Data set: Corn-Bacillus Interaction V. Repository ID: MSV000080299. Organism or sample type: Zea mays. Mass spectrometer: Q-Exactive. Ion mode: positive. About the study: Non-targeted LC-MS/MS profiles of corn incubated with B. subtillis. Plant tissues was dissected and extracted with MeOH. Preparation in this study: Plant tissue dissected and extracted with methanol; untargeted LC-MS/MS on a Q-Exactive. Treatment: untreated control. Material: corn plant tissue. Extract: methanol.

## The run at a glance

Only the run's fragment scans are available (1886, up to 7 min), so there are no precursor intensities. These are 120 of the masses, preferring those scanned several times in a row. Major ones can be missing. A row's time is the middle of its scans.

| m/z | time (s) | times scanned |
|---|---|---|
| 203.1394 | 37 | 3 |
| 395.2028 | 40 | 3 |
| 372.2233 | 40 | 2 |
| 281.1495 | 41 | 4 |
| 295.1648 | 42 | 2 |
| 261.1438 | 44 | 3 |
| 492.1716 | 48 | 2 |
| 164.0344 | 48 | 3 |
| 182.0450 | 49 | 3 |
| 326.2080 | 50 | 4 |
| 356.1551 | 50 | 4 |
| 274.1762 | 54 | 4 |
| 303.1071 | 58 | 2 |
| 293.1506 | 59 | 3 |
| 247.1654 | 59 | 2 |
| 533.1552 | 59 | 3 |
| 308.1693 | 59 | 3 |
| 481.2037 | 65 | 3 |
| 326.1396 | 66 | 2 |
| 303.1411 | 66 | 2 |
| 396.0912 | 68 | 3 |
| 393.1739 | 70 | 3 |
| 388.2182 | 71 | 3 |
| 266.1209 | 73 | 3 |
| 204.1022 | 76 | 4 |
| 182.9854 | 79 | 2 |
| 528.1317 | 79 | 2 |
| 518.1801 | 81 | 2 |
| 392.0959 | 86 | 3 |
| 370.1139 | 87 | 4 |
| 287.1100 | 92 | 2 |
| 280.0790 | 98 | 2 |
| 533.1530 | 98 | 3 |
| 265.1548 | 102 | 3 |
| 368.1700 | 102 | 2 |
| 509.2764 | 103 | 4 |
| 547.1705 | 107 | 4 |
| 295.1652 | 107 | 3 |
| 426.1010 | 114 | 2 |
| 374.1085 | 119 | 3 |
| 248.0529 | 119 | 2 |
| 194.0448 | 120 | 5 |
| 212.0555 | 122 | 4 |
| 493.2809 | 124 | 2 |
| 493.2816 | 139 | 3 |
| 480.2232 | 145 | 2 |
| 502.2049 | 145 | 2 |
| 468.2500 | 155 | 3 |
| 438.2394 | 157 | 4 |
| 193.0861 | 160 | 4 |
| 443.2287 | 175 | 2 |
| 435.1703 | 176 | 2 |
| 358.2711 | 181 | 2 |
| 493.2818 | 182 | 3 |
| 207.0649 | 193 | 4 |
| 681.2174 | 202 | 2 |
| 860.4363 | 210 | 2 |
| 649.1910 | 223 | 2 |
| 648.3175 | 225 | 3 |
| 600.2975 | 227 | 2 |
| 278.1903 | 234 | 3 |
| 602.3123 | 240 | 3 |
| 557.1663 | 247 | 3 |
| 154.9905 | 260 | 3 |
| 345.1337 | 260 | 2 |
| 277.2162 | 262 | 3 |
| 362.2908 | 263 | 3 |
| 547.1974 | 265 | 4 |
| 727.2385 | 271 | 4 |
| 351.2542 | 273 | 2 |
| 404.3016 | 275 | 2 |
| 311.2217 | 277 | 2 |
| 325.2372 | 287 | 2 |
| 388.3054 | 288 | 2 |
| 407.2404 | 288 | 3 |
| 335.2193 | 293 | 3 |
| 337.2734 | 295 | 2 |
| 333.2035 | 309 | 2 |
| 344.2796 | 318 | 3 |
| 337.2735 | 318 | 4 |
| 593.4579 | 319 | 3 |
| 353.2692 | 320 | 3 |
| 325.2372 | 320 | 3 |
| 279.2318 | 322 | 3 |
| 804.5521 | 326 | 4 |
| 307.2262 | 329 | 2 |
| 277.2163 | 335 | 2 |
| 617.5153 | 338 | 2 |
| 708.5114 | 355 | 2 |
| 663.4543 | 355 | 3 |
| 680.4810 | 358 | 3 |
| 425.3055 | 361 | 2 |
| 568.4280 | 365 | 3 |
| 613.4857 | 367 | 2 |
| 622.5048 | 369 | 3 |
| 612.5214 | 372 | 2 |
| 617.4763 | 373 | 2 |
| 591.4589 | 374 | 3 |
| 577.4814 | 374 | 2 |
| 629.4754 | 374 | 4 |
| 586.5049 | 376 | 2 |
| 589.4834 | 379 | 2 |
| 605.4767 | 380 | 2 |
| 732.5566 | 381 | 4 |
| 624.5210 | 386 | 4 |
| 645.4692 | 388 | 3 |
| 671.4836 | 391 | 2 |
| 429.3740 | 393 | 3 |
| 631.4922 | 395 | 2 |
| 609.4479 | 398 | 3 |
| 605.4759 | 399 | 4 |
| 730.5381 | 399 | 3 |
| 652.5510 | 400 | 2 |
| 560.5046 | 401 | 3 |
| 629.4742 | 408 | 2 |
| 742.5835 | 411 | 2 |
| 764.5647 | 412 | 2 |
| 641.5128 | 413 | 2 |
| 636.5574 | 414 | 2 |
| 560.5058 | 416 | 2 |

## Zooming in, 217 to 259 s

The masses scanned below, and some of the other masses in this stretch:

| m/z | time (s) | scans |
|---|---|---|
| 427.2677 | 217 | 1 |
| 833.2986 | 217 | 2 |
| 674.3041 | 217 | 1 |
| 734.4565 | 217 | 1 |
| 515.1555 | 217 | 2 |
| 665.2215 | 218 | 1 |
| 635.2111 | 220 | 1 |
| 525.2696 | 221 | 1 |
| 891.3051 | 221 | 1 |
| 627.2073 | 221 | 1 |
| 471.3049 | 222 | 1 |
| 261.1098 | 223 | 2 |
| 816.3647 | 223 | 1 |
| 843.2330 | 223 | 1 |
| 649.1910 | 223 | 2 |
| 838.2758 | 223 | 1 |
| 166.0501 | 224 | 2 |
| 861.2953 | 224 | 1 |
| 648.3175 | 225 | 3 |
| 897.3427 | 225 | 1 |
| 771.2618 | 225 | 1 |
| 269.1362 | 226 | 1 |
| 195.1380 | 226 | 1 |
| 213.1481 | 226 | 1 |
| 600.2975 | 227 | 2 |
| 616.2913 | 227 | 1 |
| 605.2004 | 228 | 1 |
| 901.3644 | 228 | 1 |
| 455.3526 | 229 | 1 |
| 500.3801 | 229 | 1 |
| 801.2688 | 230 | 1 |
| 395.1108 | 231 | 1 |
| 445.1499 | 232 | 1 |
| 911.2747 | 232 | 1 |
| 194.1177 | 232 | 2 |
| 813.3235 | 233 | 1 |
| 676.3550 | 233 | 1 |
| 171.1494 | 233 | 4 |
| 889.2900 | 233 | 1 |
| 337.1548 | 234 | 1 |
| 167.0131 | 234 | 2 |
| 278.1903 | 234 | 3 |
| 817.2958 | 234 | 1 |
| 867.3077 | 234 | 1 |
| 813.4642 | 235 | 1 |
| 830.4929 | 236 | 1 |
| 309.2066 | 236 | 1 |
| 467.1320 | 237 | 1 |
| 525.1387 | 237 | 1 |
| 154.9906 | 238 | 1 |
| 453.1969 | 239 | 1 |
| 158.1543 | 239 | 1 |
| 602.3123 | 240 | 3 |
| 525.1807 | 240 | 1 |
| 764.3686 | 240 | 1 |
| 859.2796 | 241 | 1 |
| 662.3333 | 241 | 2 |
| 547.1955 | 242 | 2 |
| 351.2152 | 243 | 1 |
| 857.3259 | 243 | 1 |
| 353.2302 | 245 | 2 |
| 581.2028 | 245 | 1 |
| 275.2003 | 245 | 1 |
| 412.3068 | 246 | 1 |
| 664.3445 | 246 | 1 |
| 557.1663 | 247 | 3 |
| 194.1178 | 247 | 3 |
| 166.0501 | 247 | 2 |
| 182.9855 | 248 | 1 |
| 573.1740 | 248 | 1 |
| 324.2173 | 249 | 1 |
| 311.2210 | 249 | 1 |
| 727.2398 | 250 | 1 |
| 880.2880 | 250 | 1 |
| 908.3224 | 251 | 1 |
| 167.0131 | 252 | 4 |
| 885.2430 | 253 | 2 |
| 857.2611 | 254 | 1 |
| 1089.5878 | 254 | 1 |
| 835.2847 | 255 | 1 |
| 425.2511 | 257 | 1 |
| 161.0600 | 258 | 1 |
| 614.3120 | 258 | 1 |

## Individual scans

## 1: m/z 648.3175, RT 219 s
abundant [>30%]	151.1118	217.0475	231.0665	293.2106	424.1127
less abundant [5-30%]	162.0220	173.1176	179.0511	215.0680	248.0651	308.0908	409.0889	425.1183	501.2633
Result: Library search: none. No confident formula. Low-mass fragments fit 173.1176 C9H17O3+.

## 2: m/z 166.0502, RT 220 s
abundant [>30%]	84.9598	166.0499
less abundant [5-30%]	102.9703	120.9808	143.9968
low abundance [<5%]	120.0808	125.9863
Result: Reads as calcium adduct ion (CaC2H12N3O3+).

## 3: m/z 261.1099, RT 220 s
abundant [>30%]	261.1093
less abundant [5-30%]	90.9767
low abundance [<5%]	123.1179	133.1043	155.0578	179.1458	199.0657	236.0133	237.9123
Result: Best ion formula, uncertain: C13H18NaO4+. A better scan would help confirm this.

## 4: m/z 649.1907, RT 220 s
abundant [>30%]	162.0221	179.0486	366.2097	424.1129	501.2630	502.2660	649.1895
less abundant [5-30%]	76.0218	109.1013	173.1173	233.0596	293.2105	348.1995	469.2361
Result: Best ion formula, uncertain: C32H34NaO13+. A better scan would help confirm this.

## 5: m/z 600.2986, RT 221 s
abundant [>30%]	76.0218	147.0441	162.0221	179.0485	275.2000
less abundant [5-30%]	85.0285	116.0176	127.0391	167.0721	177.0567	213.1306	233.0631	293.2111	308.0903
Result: Best ion formula, uncertain: C28H46N3O9S+.
Peaks: 293.2111 C18H29O3+; 275.2000 C18H27O2+; 213.1306 C12H21OS+; 162.0221 C5H8NO3S+; 147.0441 C9H7O2+; 127.0391 C6H7O3+; 85.0285 C4H5O2+; 76.0218 C2H6NS+

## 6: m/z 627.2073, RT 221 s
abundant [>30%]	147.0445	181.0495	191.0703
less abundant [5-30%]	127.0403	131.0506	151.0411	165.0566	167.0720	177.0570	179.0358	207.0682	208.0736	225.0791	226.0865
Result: C32H35O13+; most likely C32H34O13 as [M+H]+. No structure assigned. This ion alone may not settle the call.
Peaks: 208.0736 C11H12O4+•; 191.0703 C11H11O3+; 181.0495 C9H9O4+; 147.0445 C9H7O2+

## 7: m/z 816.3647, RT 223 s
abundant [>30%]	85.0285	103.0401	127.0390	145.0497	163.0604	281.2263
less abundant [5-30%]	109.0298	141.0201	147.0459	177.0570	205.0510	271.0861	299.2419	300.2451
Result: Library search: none. No confident formula. Low-mass fragments fit 85.0285 C4H5O2+.

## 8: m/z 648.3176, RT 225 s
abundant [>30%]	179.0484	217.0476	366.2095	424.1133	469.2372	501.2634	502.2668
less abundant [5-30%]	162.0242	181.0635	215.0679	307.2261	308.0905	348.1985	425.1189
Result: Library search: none. No confident formula.

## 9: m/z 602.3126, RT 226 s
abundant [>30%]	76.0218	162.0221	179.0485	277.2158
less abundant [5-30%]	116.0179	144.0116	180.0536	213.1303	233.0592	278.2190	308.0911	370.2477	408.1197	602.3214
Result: Best ion formula, uncertain: C28H48N3O9S+.
Peaks: 408.1197 C15H24N2O9S+•; 370.2477 C22H32N3O2+; 277.2158 C18H29O2+; 213.1303 C12H21OS+; 162.0221 C5H8NO3S+; 144.0116 C5H6NO2S+; 76.0218 C2H6NS+

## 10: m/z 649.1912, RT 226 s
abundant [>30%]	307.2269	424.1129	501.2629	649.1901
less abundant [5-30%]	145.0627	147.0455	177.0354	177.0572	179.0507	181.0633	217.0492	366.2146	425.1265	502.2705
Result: Comes out with scan 6, and together they fit one molecule, C32H34O13, as [M+H]+ there and [M+Na]+ here. That would make the ion C32H34NaO13+.

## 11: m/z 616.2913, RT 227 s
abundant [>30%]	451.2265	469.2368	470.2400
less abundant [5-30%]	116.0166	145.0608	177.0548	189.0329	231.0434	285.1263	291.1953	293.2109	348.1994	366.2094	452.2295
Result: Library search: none. No confident formula. Low-mass fragments fit 145.0608 C5H9N2O3+.

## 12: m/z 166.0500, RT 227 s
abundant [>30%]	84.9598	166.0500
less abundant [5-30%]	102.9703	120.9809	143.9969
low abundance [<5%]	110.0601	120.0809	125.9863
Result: Reads as calcium adduct ion (CaC2H12N3O3+).

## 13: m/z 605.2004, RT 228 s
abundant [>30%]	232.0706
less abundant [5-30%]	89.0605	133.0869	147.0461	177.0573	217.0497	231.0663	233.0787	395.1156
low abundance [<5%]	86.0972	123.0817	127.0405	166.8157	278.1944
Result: C31H34NaO11+; most likely C31H34O11 as [M+Na]+. No structure assigned.
Peaks: 233.0787 C11H14NaO4+; 232.0706 C11H13NaO4+•; 231.0663 C13H11O4+; 217.0497 C12H9O4+; 133.0869 C6H13O3+; 89.0605 C4H9O2+

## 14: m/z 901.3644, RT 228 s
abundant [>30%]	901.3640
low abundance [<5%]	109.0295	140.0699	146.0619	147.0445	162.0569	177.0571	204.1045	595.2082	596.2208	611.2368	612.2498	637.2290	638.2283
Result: C48H54N4NaO12+; most likely C48H54N4O12 as [M+Na]+. No structure assigned. This ion alone may not settle the call.
Peaks: 901.3640 C48H54N4NaO12+ precursor; 177.0571 C13H7N+•; 147.0445 C9H7O2+; 140.0699 C7H10NO2+; 109.0295 C6H5O2+

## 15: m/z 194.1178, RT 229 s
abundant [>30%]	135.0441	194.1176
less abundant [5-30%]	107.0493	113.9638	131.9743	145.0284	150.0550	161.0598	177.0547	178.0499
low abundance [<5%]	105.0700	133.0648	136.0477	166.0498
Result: C11H16NO2+; most likely C11H15NO2 as [M+H]+. No structure assigned.
Peaks: 194.1176 C11H16NO2+ precursor; 150.0550 C8H8NO2+ loss of C3H8; 135.0441 C8H7O2+ loss of C3H9N; 133.0648 C9H9O+ loss of C2H7NO; 107.0493 C7H7O+ loss of C4H9NO; 105.0700 C8H9+ loss of C3H7NO2

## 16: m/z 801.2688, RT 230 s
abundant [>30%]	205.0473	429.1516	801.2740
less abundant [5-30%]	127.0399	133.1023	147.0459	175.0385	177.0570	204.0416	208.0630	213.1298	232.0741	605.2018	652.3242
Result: Best ion formula, uncertain: C41H46NaO15+.
Peaks: 801.2740 C41H46NaO15+ precursor; 429.1516 C21H26NaO8+; 232.0741 C13H12O4+•; 205.0473 C9H10NaO4+; 175.0385 C10H7O3+; 133.1023 C10H13+; 127.0399 C6H7O3+

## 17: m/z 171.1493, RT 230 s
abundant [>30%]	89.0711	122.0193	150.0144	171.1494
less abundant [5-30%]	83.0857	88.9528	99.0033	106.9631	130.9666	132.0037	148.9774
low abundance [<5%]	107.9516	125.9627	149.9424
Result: Best ion formula, uncertain: C9H19N2O+. The call may need more than this one scan. Some main peaks are unassigned, so the spectrum may be mixed.

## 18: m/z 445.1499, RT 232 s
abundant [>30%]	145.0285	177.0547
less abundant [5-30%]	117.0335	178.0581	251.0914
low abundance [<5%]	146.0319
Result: [M+H]+ of C23H24O9; best candidate, uncertain: Diferuloyl glycerol, COc1cc(C=CC(=O)OCC(O)COC(=O)C=Cc2ccc(O)c(OC)c2)ccc1O. Likely class: Cinnamic acids and derivatives.
Peaks: 251.0914 C13H15O5+ loss of C10H10O4; 177.0547 C10H9O3+; 145.0285 C9H5O2+; 117.0335 C8H5O+
Chance of each structure for C23H24O9 [M+H]+: 61% Diferuloyl glycerol, COc1cc(C=CC(=O)OCC(O)COC(=O)C=Cc2ccc(O)c(OC)c2)ccc1O; 26% 1,2-diferuloyl-glycerol, COc1cc(C=CC(=O)OCC(CO)OC(=O)C=Cc2ccc(O)c(OC)c2)ccc1O; 13% something else

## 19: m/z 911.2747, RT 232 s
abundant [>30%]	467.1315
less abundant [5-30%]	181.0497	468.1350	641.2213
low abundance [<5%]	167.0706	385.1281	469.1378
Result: Comes out with scan 18, and the two masses fit one molecule, C23H24O9, as [M+H]+ there and [2M+Na]+ here. [2M+Na]+ of C23H24O9; best candidate, uncertain: Diferuloyl glycerol, COc1cc(C=CC(=O)OCC(O)COC(=O)C=Cc2ccc(O)c(OC)c2)ccc1O. Likely class: Cinnamic acids and derivatives. This ion alone may not settle the call.
Peaks: 181.0497 C9H9O4+; 167.0706 C9H11O3+

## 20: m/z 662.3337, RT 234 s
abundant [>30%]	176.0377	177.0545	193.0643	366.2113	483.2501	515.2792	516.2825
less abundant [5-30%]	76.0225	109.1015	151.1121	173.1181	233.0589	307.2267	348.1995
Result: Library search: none. No confident formula. Low-mass fragments fit 173.1181 C9H17O3+, 151.1121 C10H15O+, 109.1015 C8H13+.

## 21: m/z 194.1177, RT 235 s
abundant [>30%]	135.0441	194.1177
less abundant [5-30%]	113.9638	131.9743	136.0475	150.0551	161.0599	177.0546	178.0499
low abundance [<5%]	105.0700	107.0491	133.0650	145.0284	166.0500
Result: C11H16NO2+; most likely C11H15NO2 as [M+H]+. No structure assigned.

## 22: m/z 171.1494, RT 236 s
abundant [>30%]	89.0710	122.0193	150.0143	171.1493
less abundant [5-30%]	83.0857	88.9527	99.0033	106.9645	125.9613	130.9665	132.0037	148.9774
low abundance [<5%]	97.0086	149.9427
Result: Best ion formula, uncertain: C9H19N2O+. The call may need more than this one scan. Some main peaks are unassigned, so the spectrum may be mixed.

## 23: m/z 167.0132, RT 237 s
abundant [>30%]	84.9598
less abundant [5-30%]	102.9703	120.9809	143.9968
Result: Reads as inorganic or metal-containing ion.

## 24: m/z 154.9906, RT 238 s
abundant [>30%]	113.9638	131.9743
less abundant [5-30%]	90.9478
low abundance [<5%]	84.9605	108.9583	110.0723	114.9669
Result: Reads as inorganic or metal-containing ion.

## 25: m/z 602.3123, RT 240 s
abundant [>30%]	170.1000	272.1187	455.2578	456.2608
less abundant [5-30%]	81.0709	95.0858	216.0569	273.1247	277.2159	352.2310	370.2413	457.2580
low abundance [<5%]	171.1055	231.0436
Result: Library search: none. No confident formula. Low-mass fragments fit 95.0858 C7H11+, 81.0709 C6H9+.

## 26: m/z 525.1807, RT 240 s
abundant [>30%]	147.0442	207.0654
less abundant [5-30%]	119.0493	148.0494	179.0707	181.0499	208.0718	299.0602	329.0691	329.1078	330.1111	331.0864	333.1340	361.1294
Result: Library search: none. Candidate ion formulas, none certain: C26H29N4O6S+ 0.25.

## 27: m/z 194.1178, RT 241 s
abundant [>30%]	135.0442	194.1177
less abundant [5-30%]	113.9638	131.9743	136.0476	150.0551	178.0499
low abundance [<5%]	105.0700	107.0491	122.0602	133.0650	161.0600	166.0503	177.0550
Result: C11H16NO2+; most likely C11H15NO2 as [M+H]+. No structure assigned.
Peaks: 194.1177 C11H16NO2+ precursor; 150.0551 C8H8NO2+ loss of C3H8; 135.0442 C8H7O2+ loss of C3H9N; 133.0650 C9H9O+ loss of C2H7NO; 107.0491 C7H7O+ loss of C4H9NO; 105.0700 C8H9+ loss of C3H7NO2

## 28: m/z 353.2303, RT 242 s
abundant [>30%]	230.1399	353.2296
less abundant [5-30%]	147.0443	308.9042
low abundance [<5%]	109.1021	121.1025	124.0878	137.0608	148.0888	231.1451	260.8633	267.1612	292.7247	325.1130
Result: Best ion formula, uncertain: C18H34NaO5+. The call may need more than this one scan.

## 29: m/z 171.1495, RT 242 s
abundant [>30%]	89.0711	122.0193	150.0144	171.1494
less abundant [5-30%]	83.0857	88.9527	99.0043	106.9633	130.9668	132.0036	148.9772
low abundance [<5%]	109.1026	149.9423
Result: Best ion formula, uncertain: C9H19N2O+. The call may need more than this one scan. Some main peaks are unassigned, so the spectrum may be mixed.

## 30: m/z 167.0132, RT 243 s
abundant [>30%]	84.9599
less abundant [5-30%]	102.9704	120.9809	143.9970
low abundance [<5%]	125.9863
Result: Reads as inorganic or metal-containing ion.

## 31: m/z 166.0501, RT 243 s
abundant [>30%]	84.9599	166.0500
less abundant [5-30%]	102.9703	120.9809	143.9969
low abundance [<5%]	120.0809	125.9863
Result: Reads as calcium adduct ion (CaC2H12N3O3+).

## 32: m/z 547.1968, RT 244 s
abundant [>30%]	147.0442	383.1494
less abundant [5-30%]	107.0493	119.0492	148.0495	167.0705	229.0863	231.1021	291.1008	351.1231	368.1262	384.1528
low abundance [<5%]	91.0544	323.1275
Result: C31H31O9+; most likely C31H30O9 as [M+H]+. No structure assigned.
Peaks: 383.1494 C22H23O6+ loss of C9H8O3; 351.1231 C21H19O5+ loss of C10H12O4; 323.1275 C20H19O4+; 291.1008 C19H15O3+; 231.1021 C14H15O3+; 229.0863 C14H13O3+; 167.0705 C9H11O3+; 147.0442 C9H7O2+; 119.0492 C8H7O+; 107.0493 C7H7O+; 91.0544 C7H7+

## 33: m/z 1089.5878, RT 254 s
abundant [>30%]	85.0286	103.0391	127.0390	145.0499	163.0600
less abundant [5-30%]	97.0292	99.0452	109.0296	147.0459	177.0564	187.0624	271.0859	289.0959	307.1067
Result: C54H89O22+; most likely C54H88O22 as [M+H]+. No structure assigned.
Peaks: 163.0600 C6H11O5+; 145.0499 C6H9O4+; 127.0390 C6H7O3+; 103.0391 C4H7O3+; 97.0292 C5H5O2+; 85.0286 C4H5O2+
Chance of each structure for C54H88O22 [M+H]+: 6% CC1(C)CCC2(CO)CCC3(C)C(=C2C1)C=CC1C2(C)CCC(OC4OC(COC5OC(CO)C(O)C(O)C5OC5OC(CO)C(O)C(O)C5O)C(O)C(O)C4OC4OC(CO)C(O)C(O)C4O)C(C)(C)C2CCC13C; 5% Clemontanoside B, CC1OC(OCC2OC(OC(=O)C34CCC(C)(C)CC3C3=CCC5C6(C)CCC(OC7OC(CO)C(O)C(O)C7O)C(C)(C)C6CCC5(C)C3(C)CC4)C(OC3OC(CO)C(O)C(O)C3O)C(O)C2O)C(O)C(O)C1O; 89% something else

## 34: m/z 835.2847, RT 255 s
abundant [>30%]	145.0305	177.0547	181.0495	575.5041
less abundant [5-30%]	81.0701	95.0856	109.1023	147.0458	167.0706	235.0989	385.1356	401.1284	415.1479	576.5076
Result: C43H47O17+; most likely C43H46O17 as [M+H]+. No structure assigned.
Peaks: 415.1479 C33H19+; 401.1284 C14H25O13+; 385.1356 C14H25O12+; 181.0495 C9H9O4+; 177.0547 C10H9O3+; 167.0706 C9H11O3+; 109.1023 C8H13+; 95.0856 C7H11+; 81.0701 C6H9+

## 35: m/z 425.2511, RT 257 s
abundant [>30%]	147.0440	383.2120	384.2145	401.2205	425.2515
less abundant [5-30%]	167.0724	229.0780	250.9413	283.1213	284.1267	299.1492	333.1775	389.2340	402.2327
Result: Best ion formula, uncertain: C21H38NaO7+. This ion alone may not settle the call.

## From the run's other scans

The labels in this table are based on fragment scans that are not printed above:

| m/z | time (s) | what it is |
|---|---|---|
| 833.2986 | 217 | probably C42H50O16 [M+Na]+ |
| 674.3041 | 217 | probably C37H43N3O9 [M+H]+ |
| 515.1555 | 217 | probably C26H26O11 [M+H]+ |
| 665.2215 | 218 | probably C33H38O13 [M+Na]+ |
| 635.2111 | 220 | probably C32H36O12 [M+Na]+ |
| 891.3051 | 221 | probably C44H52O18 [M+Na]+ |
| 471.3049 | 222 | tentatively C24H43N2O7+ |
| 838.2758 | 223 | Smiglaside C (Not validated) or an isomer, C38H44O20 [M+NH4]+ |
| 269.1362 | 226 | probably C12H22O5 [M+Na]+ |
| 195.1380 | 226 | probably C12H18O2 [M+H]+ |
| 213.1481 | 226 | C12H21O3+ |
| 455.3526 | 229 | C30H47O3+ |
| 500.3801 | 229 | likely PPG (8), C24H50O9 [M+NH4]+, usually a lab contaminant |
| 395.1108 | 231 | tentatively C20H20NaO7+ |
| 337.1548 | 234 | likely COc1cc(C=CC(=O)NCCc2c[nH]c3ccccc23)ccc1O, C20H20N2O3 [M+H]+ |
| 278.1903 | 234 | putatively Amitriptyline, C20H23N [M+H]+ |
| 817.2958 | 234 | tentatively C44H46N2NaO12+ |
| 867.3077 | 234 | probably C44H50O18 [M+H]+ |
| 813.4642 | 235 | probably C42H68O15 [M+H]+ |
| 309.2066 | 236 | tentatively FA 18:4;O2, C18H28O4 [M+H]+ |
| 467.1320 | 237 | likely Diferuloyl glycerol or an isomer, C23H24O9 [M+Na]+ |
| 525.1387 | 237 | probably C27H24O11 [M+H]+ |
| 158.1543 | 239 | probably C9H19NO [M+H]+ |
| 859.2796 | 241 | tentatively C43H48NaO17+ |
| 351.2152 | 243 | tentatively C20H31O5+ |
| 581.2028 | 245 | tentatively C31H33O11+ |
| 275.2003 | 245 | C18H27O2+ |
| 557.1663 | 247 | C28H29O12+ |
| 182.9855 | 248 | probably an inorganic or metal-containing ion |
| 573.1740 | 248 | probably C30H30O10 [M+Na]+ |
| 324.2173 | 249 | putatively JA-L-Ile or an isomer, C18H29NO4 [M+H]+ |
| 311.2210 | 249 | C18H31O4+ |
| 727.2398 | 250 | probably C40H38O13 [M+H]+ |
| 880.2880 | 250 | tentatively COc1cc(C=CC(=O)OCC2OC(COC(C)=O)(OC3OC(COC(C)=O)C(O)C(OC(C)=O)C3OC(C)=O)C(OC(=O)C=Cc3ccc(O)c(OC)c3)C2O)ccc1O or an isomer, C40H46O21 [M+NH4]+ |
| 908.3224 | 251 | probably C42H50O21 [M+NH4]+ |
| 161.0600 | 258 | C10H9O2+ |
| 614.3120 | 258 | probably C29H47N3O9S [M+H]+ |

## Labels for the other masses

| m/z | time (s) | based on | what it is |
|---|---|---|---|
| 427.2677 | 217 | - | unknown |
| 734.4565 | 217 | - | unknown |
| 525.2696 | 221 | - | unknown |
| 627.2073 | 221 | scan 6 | probably C32H34O13 [M+H]+ |
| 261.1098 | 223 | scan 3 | tentatively C13H18NaO4+ |
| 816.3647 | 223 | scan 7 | unknown |
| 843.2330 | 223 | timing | probably [M+Na]+ of the molecule that gives 838.2758 (Smiglaside C (Not validated) or an isomer) |
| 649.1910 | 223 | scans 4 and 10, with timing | probably [M+Na]+ of the molecule that gives 627.2073 (C32H34O13) |
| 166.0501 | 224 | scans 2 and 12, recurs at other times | probably a calcium adduct ion (perhaps background, or a peak's tail) |
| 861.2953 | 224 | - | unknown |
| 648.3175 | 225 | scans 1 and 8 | unknown |
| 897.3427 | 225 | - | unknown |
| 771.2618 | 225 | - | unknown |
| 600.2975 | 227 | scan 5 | tentatively C28H46N3O9S+ |
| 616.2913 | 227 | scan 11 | unknown |
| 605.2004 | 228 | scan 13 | probably C31H34O11 [M+Na]+ |
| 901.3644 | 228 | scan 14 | probably C48H54N4O12 [M+Na]+ |
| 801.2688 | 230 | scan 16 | tentatively C41H46NaO15+ |
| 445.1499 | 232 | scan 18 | tentatively Diferuloyl glycerol, C23H24O9 [M+H]+ |
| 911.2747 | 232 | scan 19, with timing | probably [2M+Na]+ of the molecule that gives 467.1320 (likely Diferuloyl glycerol or an isomer) |
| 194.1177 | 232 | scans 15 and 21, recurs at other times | probably C11H15NO2 [M+H]+ (perhaps background, or a peak's tail) |
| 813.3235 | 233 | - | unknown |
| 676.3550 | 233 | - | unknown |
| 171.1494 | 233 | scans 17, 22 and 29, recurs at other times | tentatively C9H19N2O+ (the spectrum may be mixed) (perhaps background, or a peak's tail) |
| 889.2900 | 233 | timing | probably [M+Na]+ of the molecule that gives 867.3077 (C44H50O18) |
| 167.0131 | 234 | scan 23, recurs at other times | probably an inorganic or metal-containing ion (perhaps background, or a peak's tail) |
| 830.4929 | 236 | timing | probably [M+NH4]+ of the molecule that gives 813.4642 (C42H68O15) |
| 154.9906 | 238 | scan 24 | probably an inorganic or metal-containing ion |
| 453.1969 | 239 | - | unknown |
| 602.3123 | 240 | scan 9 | tentatively C28H48N3O9S+ |
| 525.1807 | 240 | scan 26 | unknown |
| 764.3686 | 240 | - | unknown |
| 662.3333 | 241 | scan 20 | unknown |
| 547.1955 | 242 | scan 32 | probably C31H30O9 [M+H]+ |
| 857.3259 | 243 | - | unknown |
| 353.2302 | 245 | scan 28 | tentatively C18H34NaO5+ |
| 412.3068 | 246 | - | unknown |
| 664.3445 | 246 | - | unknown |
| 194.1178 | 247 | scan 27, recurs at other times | probably C11H15NO2 [M+H]+ (perhaps background, or a peak's tail) |
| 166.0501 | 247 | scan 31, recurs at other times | probably a calcium adduct ion (perhaps background, or a peak's tail) |
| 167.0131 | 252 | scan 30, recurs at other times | probably an inorganic or metal-containing ion (perhaps background, or a peak's tail) |
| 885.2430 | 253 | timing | probably [M+Na]+ of the molecule that gives 880.2880 (C40H46O21) |
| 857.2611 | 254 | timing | probably [M+Na]+ of the molecule that gives 835.2847 (C43H46O17) |
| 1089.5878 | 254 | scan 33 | probably C54H88O22 [M+H]+ |
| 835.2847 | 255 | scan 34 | probably C43H46O17 [M+H]+ |
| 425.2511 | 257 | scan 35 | tentatively C21H38NaO7+ |

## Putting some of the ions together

- At 221 s, 2 masses probably come from one molecule, C32H34O13: 627.2073 [M+H]+ and 649.1910 [M+Na]+.
- At 223 s, 2 masses probably come from one molecule, Smiglaside C (Not validated) or an isomer (C38H44O20): 838.2758 [M+NH4]+ and 843.2330 [M+Na]+.
- At 234 s, 2 masses probably come from one molecule, C44H50O18: 867.3077 [M+H]+ and 889.2900 [M+Na]+.
- At 235 s, 2 masses probably come from one molecule, C42H68O15: 813.4642 [M+H]+ and 830.4929 [M+NH4]+.
- At 237 s, 2 masses probably come from one molecule, likely Diferuloyl glycerol or an isomer (C23H24O9): 467.1320 [M+Na]+ and 911.2747 [2M+Na]+.
- At 250 s, 2 masses probably come from one molecule, tentatively COc1cc(C=CC(=O)OCC2OC(COC(C)=O)(OC3OC(COC(C)=O)C(O)C(OC(C)=O)C3OC(C)=O)C(OC(=O)C=Cc3ccc(O)c(OC)c3)C2O)ccc1O or an isomer (C40H46O21): 880.2880 [M+NH4]+ and 885.2430 [M+Na]+.
- At 255 s, 2 masses probably come from one molecule, C43H46O17: 835.2847 [M+H]+ and 857.2611 [M+Na]+.